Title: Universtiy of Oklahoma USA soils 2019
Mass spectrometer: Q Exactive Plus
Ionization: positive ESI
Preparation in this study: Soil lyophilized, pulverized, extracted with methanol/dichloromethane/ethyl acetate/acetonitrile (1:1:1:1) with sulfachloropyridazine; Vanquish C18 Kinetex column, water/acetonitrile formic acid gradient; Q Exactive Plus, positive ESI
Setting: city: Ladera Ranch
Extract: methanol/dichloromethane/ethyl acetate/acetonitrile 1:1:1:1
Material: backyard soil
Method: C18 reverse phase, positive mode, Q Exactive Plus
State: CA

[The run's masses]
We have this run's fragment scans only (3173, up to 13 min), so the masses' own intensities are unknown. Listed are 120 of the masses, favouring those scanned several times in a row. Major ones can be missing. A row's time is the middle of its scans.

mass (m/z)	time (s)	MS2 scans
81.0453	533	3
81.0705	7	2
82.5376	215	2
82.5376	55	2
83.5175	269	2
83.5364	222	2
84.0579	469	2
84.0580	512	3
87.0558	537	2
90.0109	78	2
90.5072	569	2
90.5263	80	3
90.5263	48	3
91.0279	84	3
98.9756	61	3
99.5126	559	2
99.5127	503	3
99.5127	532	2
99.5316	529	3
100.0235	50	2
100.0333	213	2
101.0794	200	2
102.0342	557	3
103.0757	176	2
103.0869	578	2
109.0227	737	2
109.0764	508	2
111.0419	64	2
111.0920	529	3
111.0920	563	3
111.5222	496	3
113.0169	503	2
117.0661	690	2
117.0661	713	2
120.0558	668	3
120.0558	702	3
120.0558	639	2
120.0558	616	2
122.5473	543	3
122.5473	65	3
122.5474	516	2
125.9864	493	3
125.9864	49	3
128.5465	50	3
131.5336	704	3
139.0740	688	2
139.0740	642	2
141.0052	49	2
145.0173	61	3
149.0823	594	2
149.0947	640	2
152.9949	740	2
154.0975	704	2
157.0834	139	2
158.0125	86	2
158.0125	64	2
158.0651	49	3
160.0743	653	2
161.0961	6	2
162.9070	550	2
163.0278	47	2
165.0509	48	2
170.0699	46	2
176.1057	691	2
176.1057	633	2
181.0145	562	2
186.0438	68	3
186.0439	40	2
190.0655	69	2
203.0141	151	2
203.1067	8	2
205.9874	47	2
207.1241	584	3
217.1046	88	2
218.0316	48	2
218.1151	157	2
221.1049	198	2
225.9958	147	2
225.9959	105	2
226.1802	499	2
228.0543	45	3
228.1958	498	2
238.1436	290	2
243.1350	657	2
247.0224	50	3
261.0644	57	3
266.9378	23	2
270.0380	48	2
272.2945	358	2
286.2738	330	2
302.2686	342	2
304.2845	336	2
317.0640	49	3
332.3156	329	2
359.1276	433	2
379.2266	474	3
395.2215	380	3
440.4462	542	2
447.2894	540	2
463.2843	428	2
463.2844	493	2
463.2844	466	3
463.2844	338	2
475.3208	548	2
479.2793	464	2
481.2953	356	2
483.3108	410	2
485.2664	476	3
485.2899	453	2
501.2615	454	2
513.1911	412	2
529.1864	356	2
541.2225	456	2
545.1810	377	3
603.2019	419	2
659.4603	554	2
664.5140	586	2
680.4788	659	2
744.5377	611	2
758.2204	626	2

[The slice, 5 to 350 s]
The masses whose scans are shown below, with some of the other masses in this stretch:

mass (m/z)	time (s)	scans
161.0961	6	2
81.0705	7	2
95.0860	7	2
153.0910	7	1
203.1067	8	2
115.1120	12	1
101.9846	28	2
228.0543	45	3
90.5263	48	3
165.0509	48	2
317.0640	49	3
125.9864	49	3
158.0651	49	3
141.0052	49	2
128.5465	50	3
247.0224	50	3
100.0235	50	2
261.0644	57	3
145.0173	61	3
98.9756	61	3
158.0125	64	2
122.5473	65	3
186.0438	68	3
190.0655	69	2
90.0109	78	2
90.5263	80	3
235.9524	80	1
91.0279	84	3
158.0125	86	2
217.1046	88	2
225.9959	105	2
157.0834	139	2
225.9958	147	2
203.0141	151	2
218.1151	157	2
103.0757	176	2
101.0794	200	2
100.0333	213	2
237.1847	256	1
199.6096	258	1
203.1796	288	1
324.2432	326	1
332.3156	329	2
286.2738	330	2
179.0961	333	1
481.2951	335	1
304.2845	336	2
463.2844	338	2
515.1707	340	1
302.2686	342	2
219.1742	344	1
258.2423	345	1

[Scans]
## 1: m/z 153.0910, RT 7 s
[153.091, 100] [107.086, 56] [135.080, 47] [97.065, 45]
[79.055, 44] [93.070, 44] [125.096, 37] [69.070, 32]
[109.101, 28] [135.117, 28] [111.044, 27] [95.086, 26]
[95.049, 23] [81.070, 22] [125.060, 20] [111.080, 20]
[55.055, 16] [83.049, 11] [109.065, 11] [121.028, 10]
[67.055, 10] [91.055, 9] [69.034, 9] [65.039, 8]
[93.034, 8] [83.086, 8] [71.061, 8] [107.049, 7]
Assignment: C9H13O2+; most likely C9H12O2 as [M+H]+. No structure assigned. Estimated probability 0.77.
Annotated peaks: 153.091 C9H13O2+ precursor; 135.080 C9H11O+ loss of H2O; 125.096 C8H13O+ loss of CO; 125.060 C7H9O2+ loss of C2H4; 111.080 C7H11O+ loss of C2H2O; 111.044 C6H7O2+ loss of C3H6; 109.101 C8H13+ loss of CO2; 109.065 C7H9O+ loss of C2H4O; 107.086 C8H11+ loss of CH2O2; 107.049 C7H7O+ loss of C2H6O; 97.065 C6H9O+ loss of C3H4O; 95.086 C7H11+ loss of C2H2O2; 95.049 C6H7O+ loss of C3H6O; 93.070 C7H9+ loss of C2H4O2; 93.034 C6H5O+ loss of C3H8O; 91.055 C7H7+ loss of C2H6O2; 83.086 C6H11+ loss of C3H2O2; 83.049 C5H7O+ loss of C4H6O; 81.070 C6H9+ loss of C3H4O2; 79.055 C6H7+ loss of C3H6O2; 69.070 C5H9+ loss of C4H4O2; 69.034 C4H5O+ loss of C5H8O; 67.055 C5H7+ loss of C4H6O2; 65.039 C5H5+ loss of C4H8O2; 55.055 C4H7+ loss of C5H6O2
Candidates for C9H12O2 [M+H]+, with the chance of each: 2-Propenyl 2,4-hexadienoate, C=CCOC(=O)C=CC=CC, p=0.07; [(2Z,4Z)-hepta-2,4,6-trienyl] acetate, C=CC=CC=CCOC(C)=O, p=0.04; not listed, p=0.89

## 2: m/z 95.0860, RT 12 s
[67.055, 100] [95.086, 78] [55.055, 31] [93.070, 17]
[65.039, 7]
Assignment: Composition C7H11+; not identified further. Estimated probability 1.00.
Annotated peaks: 95.086 C7H11+ precursor; 67.055 C5H7+ loss of C2H4; 65.039 C5H5+ loss of C2H6; 55.055 C4H7+ loss of C3H4
Candidates for C7H12O [M+H-H2O]+, with the chance of each: 2E,4Z-Heptadien-1-ol, CCC=CC=CCO, p=0.13; not listed, p=0.87

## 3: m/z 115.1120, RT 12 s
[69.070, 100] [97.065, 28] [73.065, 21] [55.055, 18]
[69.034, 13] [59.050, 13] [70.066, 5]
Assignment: C7H15O+; most likely C7H14O as [M+H]+. No structure assigned. Estimated probability 0.94. Class: Organooxygen compounds.
Annotated peaks: 73.065 C4H9O+ loss of C3H6; 69.070 C5H9+ loss of C2H6O; 59.050 C3H7O+ loss of C4H8; 55.055 C4H7+ loss of C3H8O

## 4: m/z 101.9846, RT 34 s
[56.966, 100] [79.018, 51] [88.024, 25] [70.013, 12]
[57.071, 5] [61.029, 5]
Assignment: No confident match or formula.

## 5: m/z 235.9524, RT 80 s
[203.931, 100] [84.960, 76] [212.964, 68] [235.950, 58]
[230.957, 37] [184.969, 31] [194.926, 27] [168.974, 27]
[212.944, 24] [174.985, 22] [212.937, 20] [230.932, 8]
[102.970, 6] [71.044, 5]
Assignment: Likely inorganic or metal-containing ion. Estimated probability 0.80.

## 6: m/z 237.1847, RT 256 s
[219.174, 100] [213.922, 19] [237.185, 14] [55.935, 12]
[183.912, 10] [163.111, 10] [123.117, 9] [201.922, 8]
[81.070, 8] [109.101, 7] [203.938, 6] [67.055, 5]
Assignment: Composition C15H25O2+; not identified further. Estimated probability 1.00.
Annotated peaks: 237.185 C15H25O2+ precursor; 219.174 C15H23O+ loss of H2O; 163.111 C11H15O+ loss of C4H10O; 123.117 C9H15+; 109.101 C8H13+; 81.070 C6H9+; 67.055 C5H7+

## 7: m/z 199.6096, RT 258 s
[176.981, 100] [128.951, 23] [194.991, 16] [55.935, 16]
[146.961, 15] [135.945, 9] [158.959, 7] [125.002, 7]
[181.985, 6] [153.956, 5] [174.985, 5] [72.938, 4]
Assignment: Likely inorganic or metal-containing ion. Estimated probability 0.65.

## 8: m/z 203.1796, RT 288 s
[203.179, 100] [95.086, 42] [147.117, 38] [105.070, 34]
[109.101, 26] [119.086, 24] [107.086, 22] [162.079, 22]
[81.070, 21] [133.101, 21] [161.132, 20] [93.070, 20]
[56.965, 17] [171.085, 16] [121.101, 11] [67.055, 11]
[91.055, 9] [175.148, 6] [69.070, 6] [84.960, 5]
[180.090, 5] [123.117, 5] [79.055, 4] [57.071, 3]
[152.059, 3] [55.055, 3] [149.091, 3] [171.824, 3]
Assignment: Composition C15H23+; not identified further. Estimated probability 1.00.
Annotated peaks: 203.179 C15H23+ precursor; 175.148 C13H19+ loss of C2H4; 161.132 C12H17+ loss of C3H6; 147.117 C11H15+ loss of C4H8; 133.101 C10H13+ loss of C5H10; 123.117 C9H15+ loss of C6H8; 121.101 C9H13+ loss of C6H10; 119.086 C9H11+ loss of C6H12; 109.101 C8H13+ loss of C7H10; 107.086 C8H11+ loss of C7H12; 105.070 C8H9+ loss of C7H14; 95.086 C7H11+; 93.070 C7H9+; 91.055 C7H7+; 81.070 C6H9+; 79.055 C6H7+; 69.070 C5H9+; 67.055 C5H7+; 57.071 C4H9+; 55.055 C4H7+

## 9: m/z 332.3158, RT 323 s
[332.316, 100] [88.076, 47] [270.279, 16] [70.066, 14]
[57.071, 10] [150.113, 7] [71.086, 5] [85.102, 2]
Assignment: Level 3: related to the [M+H]+ ion of 2,2'-(Tetradecylimino)diethanol, CCCCCCCCCCCCCCN(CCO)CCO, with +CH2O (+30.0106 Da). Likely C19H41NO3, observed as [M+H]+. The link is tentative.
Annotated peaks: 332.316 C19H42NO3+ precursor; 270.279 C17H36NO+ loss of C2H6O2; 88.076 C4H10NO+; 85.102 C6H13+; 71.086 C5H11+; 70.066 C4H8N+; 57.071 C4H9+

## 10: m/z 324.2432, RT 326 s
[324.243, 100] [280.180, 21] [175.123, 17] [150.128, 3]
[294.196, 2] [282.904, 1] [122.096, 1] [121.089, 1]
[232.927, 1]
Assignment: Composition C21H30N3+; not identified further. Estimated probability 0.91.
Annotated peaks: 324.243 C21H30N3+ precursor; 294.196 C19H24N3+ loss of C2H6; 280.180 C18H22N3+ loss of C3H8; 175.123 C11H15N2+; 150.128 C10H16N+; 122.096 C8H12N+

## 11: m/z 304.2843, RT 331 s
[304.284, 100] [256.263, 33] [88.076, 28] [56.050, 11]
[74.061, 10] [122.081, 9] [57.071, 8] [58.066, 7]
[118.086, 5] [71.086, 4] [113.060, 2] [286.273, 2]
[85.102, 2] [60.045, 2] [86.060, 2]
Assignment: Composition C17H38NO3+; not identified further. Estimated probability 0.98.
Annotated peaks: 304.284 C17H38NO3+ precursor; 286.273 C17H36NO2+ loss of H2O; 256.263 C16H34NO+ loss of CH4O2; 122.081 C4H12NO3+; 118.086 C5H12NO2+; 113.060 C6H9O2+; 88.076 C4H10NO+; 86.060 C4H8NO+; 85.102 C6H13+; 74.061 C3H8NO+; 71.086 C5H11+; 60.045 C2H6NO+; 58.066 C3H8N+; 57.071 C4H9+; 56.050 C3H6N+

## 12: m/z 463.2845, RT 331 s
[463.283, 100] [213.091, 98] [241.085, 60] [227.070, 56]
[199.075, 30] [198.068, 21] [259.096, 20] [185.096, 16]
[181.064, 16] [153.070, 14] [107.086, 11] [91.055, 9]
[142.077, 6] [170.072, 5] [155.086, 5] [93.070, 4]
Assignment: Composition C30H39O4+; not identified further. Another ion of the same compound would help confirm this. Estimated probability 0.95.
Annotated peaks: 463.283 C30H39O4+ precursor; 241.085 C15H13O3+; 227.070 C14H11O3+; 213.091 C14H13O2+; 199.075 C13H11O2+; 198.068 C13H10O2+•; 185.096 C13H13O+; 181.064 C13H9O+; 155.086 C12H11+; 153.070 C12H9+; 107.086 C8H11+; 93.070 C7H9+; 91.055 C7H7+

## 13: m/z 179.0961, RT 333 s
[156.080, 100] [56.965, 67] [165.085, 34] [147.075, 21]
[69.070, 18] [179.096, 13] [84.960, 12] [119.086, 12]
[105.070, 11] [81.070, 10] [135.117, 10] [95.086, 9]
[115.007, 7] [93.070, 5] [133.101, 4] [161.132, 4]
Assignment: By mass alone: 119.086 C9H11+, 105.070 C8H9+, 69.070 C5H9+.

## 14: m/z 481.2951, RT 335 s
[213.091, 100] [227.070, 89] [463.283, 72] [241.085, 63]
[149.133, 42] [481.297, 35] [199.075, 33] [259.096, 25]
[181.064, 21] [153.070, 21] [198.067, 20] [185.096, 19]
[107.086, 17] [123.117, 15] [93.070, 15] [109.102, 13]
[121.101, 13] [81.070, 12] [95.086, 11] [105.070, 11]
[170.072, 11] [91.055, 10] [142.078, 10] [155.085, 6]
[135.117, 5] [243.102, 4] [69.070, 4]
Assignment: Composition C30H41O5+; not identified further. Estimated probability 0.99.
Annotated peaks: 481.297 C30H41O5+ precursor; 463.283 C30H39O4+ loss of H2O; 243.102 C15H15O3+; 241.085 C15H13O3+; 227.070 C14H11O3+; 213.091 C14H13O2+; 199.075 C13H11O2+; 198.067 C13H10O2+•; 185.096 C13H13O+; 181.064 C13H9O+; 170.072 C12H10O+•; 155.085 C12H11+; 153.070 C12H9+; 149.133 C11H17+; 135.117 C10H15+; 123.117 C9H15+; 121.101 C9H13+; 109.102 C8H13+; 107.086 C8H11+; 105.070 C8H9+; 95.086 C7H11+; 93.070 C7H9+; 91.055 C7H7+; 81.070 C6H9+; 69.070 C5H9+

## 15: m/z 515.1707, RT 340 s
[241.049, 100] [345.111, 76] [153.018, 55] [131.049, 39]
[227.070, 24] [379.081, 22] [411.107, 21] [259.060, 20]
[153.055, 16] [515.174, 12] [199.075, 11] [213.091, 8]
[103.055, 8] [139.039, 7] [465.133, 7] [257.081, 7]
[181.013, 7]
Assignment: Best ion formula, uncertain: C30H27O8+. Estimated probability 0.67.
Annotated peaks: 515.174 C30H27O8+ precursor; 465.133 C29H21O6+; 411.107 C22H19O8+; 379.081 C21H15O7+; 345.111 C22H17O4+; 259.060 C14H11O5+; 257.081 C15H13O4+; 241.049 C14H9O4+; 227.070 C14H11O3+; 213.091 C14H13O2+; 199.075 C13H11O2+; 181.013 C8H5O5+; 153.055 C8H9O3+; 153.018 C7H5O4+; 139.039 C7H7O3+; 131.049 C9H7O+; 103.055 C8H7+

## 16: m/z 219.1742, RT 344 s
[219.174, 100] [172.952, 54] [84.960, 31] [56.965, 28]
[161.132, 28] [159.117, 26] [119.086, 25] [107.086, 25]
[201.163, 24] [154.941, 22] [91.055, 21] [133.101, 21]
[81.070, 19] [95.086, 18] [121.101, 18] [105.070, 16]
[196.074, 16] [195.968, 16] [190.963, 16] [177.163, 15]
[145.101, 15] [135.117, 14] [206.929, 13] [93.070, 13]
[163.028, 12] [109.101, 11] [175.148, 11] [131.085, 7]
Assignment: Composition C15H23O+; not identified further. Estimated probability 0.99.
Annotated peaks: 219.174 C15H23O+ precursor; 201.163 C15H21+ loss of H2O; 177.163 C13H21+ loss of C2H2O; 175.148 C13H19+ loss of C2H4O; 161.132 C12H17+ loss of C3H6O; 159.117 C12H15+ loss of C3H8O; 145.101 C11H13+ loss of C4H10O; 135.117 C10H15+ loss of C5H8O; 133.101 C10H13+ loss of C5H10O; 131.085 C10H11+ loss of C5H12O; 121.101 C9H13+ loss of C6H10O; 119.086 C9H11+; 109.101 C8H13+; 107.086 C8H11+; 105.070 C8H9+; 95.086 C7H11+; 93.070 C7H9+; 91.055 C7H7+; 81.070 C6H9+
Candidates for C15H26O3 [M+H-2H2O]+, with the chance of each: 5-hydroxyculmorin, CC1(C)C(O)CCC2(C)C3C(O)CC2(C)C(O)C31, p=0.14; not listed, p=0.86

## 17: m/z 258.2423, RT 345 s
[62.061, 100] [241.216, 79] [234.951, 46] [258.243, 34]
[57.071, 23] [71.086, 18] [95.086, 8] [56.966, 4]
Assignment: Level 3: NAE 13:0 | C15H31NO2 | [M+H]+.
Annotated peaks: 258.243 C15H32NO2+ precursor; 241.216 C15H29O2+ loss of NH3; 95.086 C7H11+; 71.086 C5H11+; 62.061 C2H8NO+; 57.071 C4H9+

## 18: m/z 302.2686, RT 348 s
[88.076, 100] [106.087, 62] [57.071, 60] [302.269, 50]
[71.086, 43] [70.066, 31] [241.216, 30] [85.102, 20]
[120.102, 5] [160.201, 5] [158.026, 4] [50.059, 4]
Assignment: C17H36NO3+; most likely C17H35NO3 as [M+H]+. No structure assigned. Estimated probability 0.97.
Annotated peaks: 302.269 C17H36NO3+ precursor; 241.216 C15H29O2+ loss of C2H7NO; 120.102 C5H14NO2+; 106.087 C4H12NO2+; 88.076 C4H10NO+; 85.102 C6H13+; 71.086 C5H11+; 70.066 C4H8N+; 57.071 C4H9+
Candidates for C17H35NO3 [M+H]+, with the chance of each: N,N-bis(2-hydroxyethyl)tridecanamide, CCCCCCCCCCCCC(=O)N(CCO)CCO, p=0.16; not listed, p=0.84

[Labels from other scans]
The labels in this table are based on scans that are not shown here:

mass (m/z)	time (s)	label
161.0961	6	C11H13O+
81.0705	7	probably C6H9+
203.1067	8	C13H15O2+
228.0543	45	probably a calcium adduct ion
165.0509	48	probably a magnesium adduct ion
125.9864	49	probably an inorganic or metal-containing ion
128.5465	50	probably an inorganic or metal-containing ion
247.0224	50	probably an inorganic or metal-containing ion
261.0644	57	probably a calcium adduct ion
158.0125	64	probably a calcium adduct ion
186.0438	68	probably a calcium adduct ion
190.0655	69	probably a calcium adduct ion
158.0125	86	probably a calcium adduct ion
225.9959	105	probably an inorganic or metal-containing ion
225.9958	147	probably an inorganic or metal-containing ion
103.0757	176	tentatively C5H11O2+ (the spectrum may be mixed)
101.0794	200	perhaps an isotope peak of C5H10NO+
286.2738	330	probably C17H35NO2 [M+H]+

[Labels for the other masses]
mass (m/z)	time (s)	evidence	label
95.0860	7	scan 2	C7H11+
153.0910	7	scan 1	probably C9H12O2 [M+H]+
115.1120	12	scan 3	probably C7H14O [M+H]+
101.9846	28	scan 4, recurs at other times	unlabelled (perhaps background, or a peak's tail)
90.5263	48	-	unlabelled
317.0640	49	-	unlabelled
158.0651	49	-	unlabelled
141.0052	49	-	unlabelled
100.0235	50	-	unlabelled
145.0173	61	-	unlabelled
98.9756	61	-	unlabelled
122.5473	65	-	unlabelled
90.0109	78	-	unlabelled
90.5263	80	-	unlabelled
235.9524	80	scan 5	probably an inorganic or metal-containing ion
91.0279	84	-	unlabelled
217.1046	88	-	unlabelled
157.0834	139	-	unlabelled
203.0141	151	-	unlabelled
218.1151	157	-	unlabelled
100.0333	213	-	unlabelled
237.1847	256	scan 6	C15H25O2+
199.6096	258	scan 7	probably an inorganic or metal-containing ion
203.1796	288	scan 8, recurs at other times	C15H23+ (perhaps background, or a peak's tail)
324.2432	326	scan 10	C21H30N3+
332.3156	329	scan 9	probably C19H41NO3 [M+H]+
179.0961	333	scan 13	unlabelled
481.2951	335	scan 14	C30H41O5+
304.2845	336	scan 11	C17H38NO3+
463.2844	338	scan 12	probably C30H39O4+
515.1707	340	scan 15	tentatively C30H27O8+
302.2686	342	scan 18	probably C17H35NO3 [M+H]+
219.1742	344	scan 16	C15H23O+
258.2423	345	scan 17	NAE 13:0, C15H31NO2 [M+H]+